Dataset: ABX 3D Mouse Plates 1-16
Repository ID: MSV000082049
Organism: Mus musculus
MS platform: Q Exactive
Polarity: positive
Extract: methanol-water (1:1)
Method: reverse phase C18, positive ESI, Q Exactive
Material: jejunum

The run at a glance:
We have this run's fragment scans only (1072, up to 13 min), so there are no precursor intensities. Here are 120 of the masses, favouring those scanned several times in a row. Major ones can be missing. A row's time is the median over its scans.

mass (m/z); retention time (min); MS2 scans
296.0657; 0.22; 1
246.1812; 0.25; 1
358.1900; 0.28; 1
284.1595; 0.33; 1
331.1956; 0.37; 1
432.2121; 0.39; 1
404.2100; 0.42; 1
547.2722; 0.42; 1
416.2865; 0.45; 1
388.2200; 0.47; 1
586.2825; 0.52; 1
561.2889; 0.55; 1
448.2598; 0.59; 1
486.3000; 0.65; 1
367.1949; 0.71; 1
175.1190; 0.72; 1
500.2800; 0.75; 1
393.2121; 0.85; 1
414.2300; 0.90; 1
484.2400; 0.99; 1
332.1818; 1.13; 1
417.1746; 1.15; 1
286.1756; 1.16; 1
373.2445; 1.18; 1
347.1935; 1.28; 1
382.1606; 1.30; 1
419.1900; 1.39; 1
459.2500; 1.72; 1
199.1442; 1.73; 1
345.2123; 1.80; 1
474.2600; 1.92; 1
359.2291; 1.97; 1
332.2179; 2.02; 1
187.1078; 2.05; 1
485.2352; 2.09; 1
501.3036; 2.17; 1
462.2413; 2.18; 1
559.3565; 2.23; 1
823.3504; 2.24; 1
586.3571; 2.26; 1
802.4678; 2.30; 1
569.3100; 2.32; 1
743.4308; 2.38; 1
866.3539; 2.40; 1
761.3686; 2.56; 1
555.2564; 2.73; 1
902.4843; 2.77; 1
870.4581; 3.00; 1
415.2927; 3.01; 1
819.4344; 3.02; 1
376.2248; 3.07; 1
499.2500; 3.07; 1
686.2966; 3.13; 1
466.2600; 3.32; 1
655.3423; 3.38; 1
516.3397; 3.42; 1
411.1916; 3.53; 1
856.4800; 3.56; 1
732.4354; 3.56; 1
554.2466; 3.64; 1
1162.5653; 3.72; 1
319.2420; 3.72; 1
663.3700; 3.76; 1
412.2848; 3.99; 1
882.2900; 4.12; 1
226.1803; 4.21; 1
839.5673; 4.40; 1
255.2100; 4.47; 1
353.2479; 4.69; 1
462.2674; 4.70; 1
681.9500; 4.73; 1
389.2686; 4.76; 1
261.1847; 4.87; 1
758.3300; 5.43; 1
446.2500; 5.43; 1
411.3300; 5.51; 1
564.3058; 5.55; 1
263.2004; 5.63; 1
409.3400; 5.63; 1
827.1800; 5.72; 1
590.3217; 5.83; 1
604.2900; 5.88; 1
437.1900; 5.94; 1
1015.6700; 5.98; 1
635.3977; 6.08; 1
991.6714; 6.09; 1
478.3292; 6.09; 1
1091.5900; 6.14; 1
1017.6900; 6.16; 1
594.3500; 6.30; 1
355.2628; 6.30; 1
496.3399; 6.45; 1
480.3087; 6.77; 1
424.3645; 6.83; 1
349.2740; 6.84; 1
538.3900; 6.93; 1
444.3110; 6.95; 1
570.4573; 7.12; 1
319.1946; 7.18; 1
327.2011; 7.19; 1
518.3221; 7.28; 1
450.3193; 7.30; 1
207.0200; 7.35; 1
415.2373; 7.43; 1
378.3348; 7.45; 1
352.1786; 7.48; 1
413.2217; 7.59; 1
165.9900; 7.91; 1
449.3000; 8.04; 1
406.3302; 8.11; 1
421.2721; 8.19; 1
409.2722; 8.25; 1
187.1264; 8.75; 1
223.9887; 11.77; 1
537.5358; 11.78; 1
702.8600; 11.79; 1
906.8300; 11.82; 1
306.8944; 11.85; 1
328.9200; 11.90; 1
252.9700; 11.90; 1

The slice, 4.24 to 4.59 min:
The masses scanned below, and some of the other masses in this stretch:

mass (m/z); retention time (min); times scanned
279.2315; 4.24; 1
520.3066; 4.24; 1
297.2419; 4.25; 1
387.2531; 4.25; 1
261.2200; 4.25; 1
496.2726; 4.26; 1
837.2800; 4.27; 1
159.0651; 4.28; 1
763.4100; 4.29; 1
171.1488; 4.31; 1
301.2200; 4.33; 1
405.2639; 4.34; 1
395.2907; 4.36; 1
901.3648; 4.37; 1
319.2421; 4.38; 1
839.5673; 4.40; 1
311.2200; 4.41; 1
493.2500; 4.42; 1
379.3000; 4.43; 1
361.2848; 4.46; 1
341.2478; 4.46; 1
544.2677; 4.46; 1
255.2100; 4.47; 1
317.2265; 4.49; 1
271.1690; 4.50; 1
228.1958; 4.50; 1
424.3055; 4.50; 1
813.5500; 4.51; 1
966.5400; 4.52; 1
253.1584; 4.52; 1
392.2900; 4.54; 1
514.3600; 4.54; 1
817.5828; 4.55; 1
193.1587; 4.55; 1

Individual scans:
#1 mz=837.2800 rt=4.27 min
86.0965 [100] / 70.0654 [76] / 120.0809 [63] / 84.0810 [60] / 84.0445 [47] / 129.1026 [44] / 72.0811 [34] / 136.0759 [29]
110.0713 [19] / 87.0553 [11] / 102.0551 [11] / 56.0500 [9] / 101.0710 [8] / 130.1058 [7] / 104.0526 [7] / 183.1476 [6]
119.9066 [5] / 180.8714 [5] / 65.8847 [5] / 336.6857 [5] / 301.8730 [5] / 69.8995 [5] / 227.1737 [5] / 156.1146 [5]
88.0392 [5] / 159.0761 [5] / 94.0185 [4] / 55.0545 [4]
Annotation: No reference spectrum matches. Formula: undetermined. By mass alone: 136.0759 C8H10NO+, 120.0809 C8H10N+, 110.0713 C5H8N3+, 102.0551 C4H8NO2+, 101.0710 C4H9N2O+, 87.0553 C3H7N2O+, 86.0965 C5H12N+, 84.0810 C5H10N+, 84.0445 C4H6NO+, 72.0811 C4H10N+, 70.0654 C4H8N+, 56.0500 C3H6N+.

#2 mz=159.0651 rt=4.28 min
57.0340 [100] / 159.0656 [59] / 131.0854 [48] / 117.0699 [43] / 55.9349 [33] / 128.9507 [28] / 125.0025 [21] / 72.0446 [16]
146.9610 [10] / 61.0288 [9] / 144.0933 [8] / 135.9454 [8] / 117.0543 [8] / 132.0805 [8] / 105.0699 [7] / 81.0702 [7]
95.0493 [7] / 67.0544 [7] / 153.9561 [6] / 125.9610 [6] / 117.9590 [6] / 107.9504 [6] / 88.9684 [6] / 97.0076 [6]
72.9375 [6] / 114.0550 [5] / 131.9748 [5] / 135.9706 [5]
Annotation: C7H11O4+; most likely C7H10O4 as [M+H]+. No structure assigned.

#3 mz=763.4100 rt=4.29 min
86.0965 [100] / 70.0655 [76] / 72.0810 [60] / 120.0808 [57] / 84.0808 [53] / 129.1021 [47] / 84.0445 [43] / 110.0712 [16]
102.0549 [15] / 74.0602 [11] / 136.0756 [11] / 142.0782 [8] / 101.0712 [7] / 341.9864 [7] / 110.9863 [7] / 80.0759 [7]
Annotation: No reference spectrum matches. Formula: undetermined. By mass alone: 120.0808 C8H10N+, 110.0712 C5H8N3+, 102.0549 C4H8NO2+, 101.0712 C4H9N2O+, 86.0965 C5H12N+, 84.0808 C5H10N+, 84.0445 C4H6NO+, 74.0602 C3H8NO+, 72.0810 C4H10N+, 70.0655 C4H8N+.

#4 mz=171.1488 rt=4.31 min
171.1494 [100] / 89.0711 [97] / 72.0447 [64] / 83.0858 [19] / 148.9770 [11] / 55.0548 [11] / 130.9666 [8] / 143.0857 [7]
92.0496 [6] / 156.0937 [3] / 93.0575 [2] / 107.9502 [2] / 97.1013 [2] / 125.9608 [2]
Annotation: C9H19N2O+; most likely C9H18N2O as [M+H]+. No structure assigned.
Ranked candidates for C9H18N2O [M+H]+: 3-Cyclohexyl-1,1-dimethylurea, CN(C)C(=O)NC1CCCCC1 (28%) | something else (72%)
Peaks: m/z 55.0548 C4H7+ | m/z 72.0447 C3H6NO+ loss of C6H13N | m/z 83.0858 C6H11+ loss of C3H8N2O | m/z 89.0711 C3H9N2O+ loss of C6H10 | m/z 92.0496 C6H6N+ | m/z 171.1494 precursor

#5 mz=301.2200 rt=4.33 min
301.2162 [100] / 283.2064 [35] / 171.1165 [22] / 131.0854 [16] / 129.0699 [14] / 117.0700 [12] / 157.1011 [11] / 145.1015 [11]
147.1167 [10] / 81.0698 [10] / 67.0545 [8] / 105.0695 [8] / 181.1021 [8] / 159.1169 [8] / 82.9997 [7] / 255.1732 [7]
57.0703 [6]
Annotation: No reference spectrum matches. Formula: undetermined. By mass alone: 81.0698 C6H9+, 67.0545 C5H7+, 57.0703 C4H9+.

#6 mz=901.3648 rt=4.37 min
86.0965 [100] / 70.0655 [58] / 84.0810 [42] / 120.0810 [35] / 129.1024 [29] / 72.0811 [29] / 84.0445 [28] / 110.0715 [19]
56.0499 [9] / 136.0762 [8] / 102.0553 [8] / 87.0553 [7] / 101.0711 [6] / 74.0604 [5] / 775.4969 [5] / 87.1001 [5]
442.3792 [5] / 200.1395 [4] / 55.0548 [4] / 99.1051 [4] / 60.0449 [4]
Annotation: Ion formula probably C48H54N4NaO12+. This ion alone may not settle the call.
Peaks: m/z 56.0499 C3H6N+ | m/z 70.0655 C4H8N+ | m/z 72.0811 C4H10N+ | m/z 74.0604 C3H8NO+ | m/z 84.0445 C4H6NO+ | m/z 84.0810 C5H10N+ | m/z 86.0965 C5H12N+ | m/z 87.0553 C3H7N2O+ | m/z 101.0711 C4H9N2O+ | m/z 102.0553 C4H8NO2+ | m/z 110.0715 C5H8N3+ | m/z 120.0810 C8H10N+ | m/z 136.0762 C8H10NO+ | m/z 200.1395 C9H18N3O2+

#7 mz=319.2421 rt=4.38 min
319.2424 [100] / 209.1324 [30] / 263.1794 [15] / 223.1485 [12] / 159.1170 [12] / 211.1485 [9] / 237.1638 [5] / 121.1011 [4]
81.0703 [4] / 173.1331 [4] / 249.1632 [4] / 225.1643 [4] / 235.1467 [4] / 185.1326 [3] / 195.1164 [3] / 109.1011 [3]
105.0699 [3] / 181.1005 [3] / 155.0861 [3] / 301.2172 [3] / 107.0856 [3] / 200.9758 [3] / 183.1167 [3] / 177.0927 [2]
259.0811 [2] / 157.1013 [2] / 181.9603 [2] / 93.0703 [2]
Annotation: Ion formula probably C24H31+. A better scan would help confirm this.
Peaks: m/z 81.0703 C6H9+ | m/z 93.0703 C7H9+ | m/z 105.0699 C8H9+ | m/z 107.0856 C8H11+ | m/z 109.1011 C8H13+ | m/z 121.1011 C9H13+ | m/z 155.0861 C12H11+ | m/z 157.1013 C12H13+ | m/z 159.1170 C12H15+ | m/z 173.1331 C13H17+ | m/z 181.1005 C14H13+ | m/z 183.1167 C14H15+ | m/z 185.1326 C14H17+ | m/z 195.1164 C15H15+ | m/z 209.1324 C16H17+ | m/z 211.1485 C16H19+ | m/z 223.1485 C17H19+ loss of C7H12 | m/z 225.1643 C17H21+ loss of C7H10 | m/z 237.1638 C18H21+ loss of C6H10 | m/z 249.1632 C19H21+ loss of C5H10 | m/z 263.1794 C20H23+ loss of C4H8 | m/z 319.2424 precursor

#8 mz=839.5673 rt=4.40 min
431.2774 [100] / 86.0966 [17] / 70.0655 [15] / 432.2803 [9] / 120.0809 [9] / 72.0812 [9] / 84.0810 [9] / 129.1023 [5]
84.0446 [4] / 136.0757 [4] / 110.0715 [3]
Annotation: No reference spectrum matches. Formula: undetermined. By mass alone: 120.0809 C8H10N+, 86.0966 C5H12N+, 84.0810 C5H10N+, 72.0812 C4H10N+, 70.0655 C4H8N+.

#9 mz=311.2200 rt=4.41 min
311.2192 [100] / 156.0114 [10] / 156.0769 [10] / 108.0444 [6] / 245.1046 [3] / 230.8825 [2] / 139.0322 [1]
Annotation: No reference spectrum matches. Formula: undetermined. By mass alone: 156.0769 C6H10N3O2+, 108.0444 C6H6NO+.

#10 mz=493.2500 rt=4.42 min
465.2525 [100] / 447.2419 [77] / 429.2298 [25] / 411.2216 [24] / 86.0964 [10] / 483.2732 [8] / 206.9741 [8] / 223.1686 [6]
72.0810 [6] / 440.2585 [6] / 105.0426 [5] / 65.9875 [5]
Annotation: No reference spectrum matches. Formula candidates: C32H33N2O3+, score 0.42. By mass alone: 86.0964 C5H12N+, 72.0810 C4H10N+.

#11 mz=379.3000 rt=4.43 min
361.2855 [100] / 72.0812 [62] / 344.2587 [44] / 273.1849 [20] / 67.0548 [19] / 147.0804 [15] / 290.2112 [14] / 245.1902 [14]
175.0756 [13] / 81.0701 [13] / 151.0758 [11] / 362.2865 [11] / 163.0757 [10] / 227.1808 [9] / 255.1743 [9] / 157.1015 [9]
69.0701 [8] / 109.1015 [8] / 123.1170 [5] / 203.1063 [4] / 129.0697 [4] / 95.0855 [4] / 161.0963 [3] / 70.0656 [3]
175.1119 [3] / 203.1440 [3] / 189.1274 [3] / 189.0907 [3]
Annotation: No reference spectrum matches. Formula: undetermined. By mass alone: 157.1015 C12H13+, 109.1015 C8H13+, 81.0701 C6H9+, 72.0812 C4H10N+, 69.0701 C5H9+, 67.0548 C5H7+.

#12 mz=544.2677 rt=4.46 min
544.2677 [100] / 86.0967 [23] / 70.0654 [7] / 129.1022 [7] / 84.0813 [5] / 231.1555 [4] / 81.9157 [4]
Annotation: Ion formula probably C28H43KNO7+. This ion alone may not settle the call.
Peaks: m/z 70.0654 C4H8N+ | m/z 84.0813 C5H10N+ | m/z 86.0967 C5H12N+ | m/z 544.2677 precursor

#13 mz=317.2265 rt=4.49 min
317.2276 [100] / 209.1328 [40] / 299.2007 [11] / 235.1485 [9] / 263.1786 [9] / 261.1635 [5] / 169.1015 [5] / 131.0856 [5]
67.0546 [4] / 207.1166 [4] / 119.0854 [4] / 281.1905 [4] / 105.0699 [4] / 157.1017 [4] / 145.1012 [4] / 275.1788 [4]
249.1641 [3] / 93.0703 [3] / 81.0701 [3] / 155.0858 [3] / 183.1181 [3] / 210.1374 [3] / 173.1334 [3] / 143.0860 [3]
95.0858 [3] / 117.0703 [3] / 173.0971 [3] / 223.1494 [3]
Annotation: Ion formula probably C24H29+.
Peaks: m/z 67.0546 C5H7+ | m/z 81.0701 C6H9+ | m/z 93.0703 C7H9+ | m/z 95.0858 C7H11+ | m/z 105.0699 C8H9+ | m/z 117.0703 C9H9+ | m/z 119.0854 C9H11+ | m/z 131.0856 C10H11+ | m/z 143.0860 C11H11+ | m/z 145.1012 C11H13+ | m/z 155.0858 C12H11+ | m/z 157.1017 C12H13+ | m/z 169.1015 C13H13+ | m/z 173.1334 C13H17+ | m/z 207.1166 C16H15+ | m/z 209.1328 C16H17+ | m/z 223.1494 C17H19+ loss of C7H10 | m/z 235.1485 C18H19+ loss of C6H10 | m/z 249.1641 C19H21+ loss of C5H8 | m/z 261.1635 C20H21+ loss of C4H8 | m/z 263.1786 C20H23+ loss of C4H6 | m/z 275.1788 C21H23+ loss of C3H6 | m/z 317.2276 precursor

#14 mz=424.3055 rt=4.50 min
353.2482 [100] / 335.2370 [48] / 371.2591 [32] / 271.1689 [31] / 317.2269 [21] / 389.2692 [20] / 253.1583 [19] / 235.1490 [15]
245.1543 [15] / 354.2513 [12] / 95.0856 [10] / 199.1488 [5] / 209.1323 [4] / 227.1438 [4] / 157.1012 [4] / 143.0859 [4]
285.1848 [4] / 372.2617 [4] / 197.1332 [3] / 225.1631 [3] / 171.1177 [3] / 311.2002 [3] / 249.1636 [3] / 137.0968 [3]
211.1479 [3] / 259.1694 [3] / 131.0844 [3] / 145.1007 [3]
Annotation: [M+NH4]+ of C24H38O5; best candidate, uncertain: 7-Ketodeoxycholic acid, CC(CCC(=O)O)C1CCC2C3C(=O)CC4CC(O)CCC4(C)C3CC(O)C12C. Class: Steroids and steroid derivatives.
Ranked candidates for C24H38O5 [M+NH4]+: 7-Ketodeoxycholic acid, CC(CCC(=O)O)C1CCC2C3C(=O)CC4CC(O)CCC4(C)C3CC(O)C12C (66%) | something else (34%)
Peaks: m/z 95.0856 C7H11+ | m/z 199.1488 C15H19+ | m/z 209.1323 C16H17+ | m/z 227.1438 C16H19O+ | m/z 335.2370 C24H31O+ | m/z 353.2482 C24H33O2+ | m/z 371.2591 C24H35O3+ loss of 2 H2O + NH3 | m/z 389.2692 C24H37O4+ loss of H2O + NH3

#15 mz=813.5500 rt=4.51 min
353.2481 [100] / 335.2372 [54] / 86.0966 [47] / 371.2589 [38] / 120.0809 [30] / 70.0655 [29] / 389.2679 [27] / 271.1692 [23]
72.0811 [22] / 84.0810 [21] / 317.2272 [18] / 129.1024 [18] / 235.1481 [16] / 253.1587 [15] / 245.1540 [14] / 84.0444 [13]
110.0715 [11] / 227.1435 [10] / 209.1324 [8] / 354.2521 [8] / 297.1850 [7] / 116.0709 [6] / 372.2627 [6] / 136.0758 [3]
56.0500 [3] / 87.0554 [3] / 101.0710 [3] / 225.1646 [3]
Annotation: Comes out with scan 14, and together they fit one molecule, C24H38O5, as [M+NH4]+ there and [2M+H]+ here. Going by this scan only: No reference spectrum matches. Formula: undetermined. By mass alone: 120.0809 C8H10N+, 116.0709 C5H10NO2+, 110.0715 C5H8N3+, 86.0966 C5H12N+, 84.0810 C5H10N+, 84.0444 C4H6NO+, 72.0811 C4H10N+, 70.0655 C4H8N+.

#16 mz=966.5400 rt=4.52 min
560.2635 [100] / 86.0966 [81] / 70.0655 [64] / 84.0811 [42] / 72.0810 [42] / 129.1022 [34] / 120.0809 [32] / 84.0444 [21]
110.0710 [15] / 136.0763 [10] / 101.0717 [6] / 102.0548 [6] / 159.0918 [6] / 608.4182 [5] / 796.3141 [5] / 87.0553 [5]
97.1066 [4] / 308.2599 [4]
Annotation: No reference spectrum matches. Formula: undetermined. By mass alone: 159.0918 C10H11N2+, 136.0763 C8H10NO+, 120.0809 C8H10N+, 110.0710 C5H8N3+, 102.0548 C4H8NO2+, 101.0717 C4H9N2O+, 87.0553 C3H7N2O+, 86.0966 C5H12N+, 84.0811 C5H10N+, 84.0444 C4H6NO+, 72.0810 C4H10N+, 70.0655 C4H8N+.

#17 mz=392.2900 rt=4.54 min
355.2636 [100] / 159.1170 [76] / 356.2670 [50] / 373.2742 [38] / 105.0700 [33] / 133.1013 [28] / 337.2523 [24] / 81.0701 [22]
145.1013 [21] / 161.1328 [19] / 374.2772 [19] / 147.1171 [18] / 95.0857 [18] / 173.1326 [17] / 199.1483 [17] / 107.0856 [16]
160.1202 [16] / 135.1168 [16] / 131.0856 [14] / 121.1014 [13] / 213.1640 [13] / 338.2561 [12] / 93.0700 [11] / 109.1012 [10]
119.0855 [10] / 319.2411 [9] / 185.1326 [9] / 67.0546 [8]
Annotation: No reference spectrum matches. Formula: undetermined. By mass alone: 173.1326 C13H17+, 161.1328 C12H17+, 159.1170 C12H15+, 147.1171 C11H15+, 145.1013 C11H13+, 135.1168 C10H15+, 133.1013 C10H13+, 131.0856 C10H11+, 121.1014 C9H13+, 119.0855 C9H11+, 109.1012 C8H13+, 107.0856 C8H11+, 105.0700 C8H9+, 95.0857 C7H11+, 93.0700 C7H9+, 81.0701 C6H9+, 67.0546 C5H7+.

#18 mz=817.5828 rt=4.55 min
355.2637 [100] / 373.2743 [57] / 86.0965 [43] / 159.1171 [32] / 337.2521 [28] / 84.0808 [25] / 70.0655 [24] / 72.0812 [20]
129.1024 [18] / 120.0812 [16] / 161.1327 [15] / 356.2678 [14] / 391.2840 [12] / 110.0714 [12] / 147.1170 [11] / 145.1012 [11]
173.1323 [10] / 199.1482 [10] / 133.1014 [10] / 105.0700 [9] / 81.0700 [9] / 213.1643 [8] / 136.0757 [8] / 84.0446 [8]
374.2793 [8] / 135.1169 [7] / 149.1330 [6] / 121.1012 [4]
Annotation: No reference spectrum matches. Formula: undetermined. By mass alone: 173.1323 C13H17+, 161.1327 C12H17+, 159.1171 C12H15+, 149.1330 C11H17+, 147.1170 C11H15+, 145.1012 C11H13+, 136.0757 C8H10NO+, 135.1169 C10H15+, 133.1014 C10H13+, 120.0812 C8H10N+, 110.0714 C5H8N3+, 105.0700 C8H9+, 86.0965 C5H12N+, 84.0808 C5H10N+, 84.0446 C4H6NO+, 81.0700 C6H9+, 72.0812 C4H10N+, 70.0655 C4H8N+.

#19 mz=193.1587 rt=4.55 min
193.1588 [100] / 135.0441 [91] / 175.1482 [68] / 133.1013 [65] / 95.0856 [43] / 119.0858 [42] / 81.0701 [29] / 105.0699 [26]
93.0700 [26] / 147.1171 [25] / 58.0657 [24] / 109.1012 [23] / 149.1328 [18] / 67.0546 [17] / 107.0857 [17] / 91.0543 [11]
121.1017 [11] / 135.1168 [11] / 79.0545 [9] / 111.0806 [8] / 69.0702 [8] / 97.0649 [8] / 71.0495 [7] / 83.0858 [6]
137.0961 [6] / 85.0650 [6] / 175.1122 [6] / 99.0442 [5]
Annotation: Composition C13H21O+; not identified further. May be an in-source fragment.
Peaks: m/z 67.0546 C5H7+ | m/z 69.0702 C5H9+ | m/z 71.0495 C4H7O+ | m/z 79.0545 C6H7+ | m/z 81.0701 C6H9+ | m/z 83.0858 C6H11+ | m/z 85.0650 C5H9O+ | m/z 91.0543 C7H7+ | m/z 93.0700 C7H9+ | m/z 95.0856 C7H11+ loss of C6H10O | m/z 97.0649 C6H9O+ loss of C7H12 | m/z 105.0699 C8H9+ loss of C5H12O | m/z 107.0857 C8H11+ loss of C5H10O | m/z 109.1012 C8H13+ loss of C5H8O | m/z 111.0806 C7H11O+ loss of C6H10 | m/z 119.0858 C9H11+ loss of C4H10O | m/z 121.1017 C9H13+ loss of C4H8O | m/z 133.1013 C10H13+ loss of C3H8O | m/z 135.1168 C10H15+ loss of C3H6O | m/z 137.0961 C9H13O+ loss of C4H8 | m/z 147.1171 C11H15+ loss of C2H6O | m/z 149.1328 C11H17+ loss of C2H4O | m/z 175.1482 C13H19+ loss of H2O | m/z 193.1588 precursor

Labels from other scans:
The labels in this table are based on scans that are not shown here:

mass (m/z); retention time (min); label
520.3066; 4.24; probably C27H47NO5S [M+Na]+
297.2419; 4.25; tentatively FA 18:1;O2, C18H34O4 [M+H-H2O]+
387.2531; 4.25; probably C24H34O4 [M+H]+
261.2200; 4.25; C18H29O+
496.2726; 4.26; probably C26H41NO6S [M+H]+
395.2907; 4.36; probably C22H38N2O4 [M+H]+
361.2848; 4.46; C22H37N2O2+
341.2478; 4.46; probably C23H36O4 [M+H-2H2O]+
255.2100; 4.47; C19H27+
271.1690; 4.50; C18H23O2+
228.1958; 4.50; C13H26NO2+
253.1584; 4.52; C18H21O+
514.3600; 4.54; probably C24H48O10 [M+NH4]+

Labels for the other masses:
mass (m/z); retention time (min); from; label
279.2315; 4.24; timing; probably [M+H-2H2O]+ of the molecule that gives 297.2419 (tentatively FA 18:1;O2)
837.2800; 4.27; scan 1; unlabelled
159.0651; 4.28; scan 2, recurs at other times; probably C7H10O4 [M+H]+ (perhaps background, or a peak's tail)
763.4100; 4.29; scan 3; unlabelled
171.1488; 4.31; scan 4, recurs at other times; probably C9H18N2O [M+H]+ (perhaps background, or a peak's tail)
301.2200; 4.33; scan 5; unlabelled
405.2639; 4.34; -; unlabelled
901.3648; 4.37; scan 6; tentatively C48H54N4NaO12+
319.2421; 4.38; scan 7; tentatively C24H31+
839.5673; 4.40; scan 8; unlabelled
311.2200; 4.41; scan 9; unlabelled
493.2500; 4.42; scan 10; unlabelled
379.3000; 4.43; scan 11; unlabelled
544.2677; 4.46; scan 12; tentatively C28H43KNO7+
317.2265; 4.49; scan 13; tentatively C24H29+
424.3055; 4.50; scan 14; tentatively 7-Ketodeoxycholic acid, C24H38O5 [M+NH4]+
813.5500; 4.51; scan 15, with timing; probably [2M+H]+ of the molecule that gives 424.3055 (tentatively 7-Ketodeoxycholic acid)
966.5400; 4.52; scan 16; unlabelled
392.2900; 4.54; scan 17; unlabelled
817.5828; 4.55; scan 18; unlabelled
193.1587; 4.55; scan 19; C13H21O+

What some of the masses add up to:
- At 4.25 min, 2 masses probably come from one molecule, tentatively FA 18:1;O2 (C18H34O4): 297.2419 [M+H-H2O]+ and 279.2315 [M+H-2H2O]+.
- At 4.50 min, 2 masses probably come from one molecule, tentatively 7-Ketodeoxycholic acid (C24H38O5): 424.3055 [M+NH4]+ and 813.5500 [2M+H]+.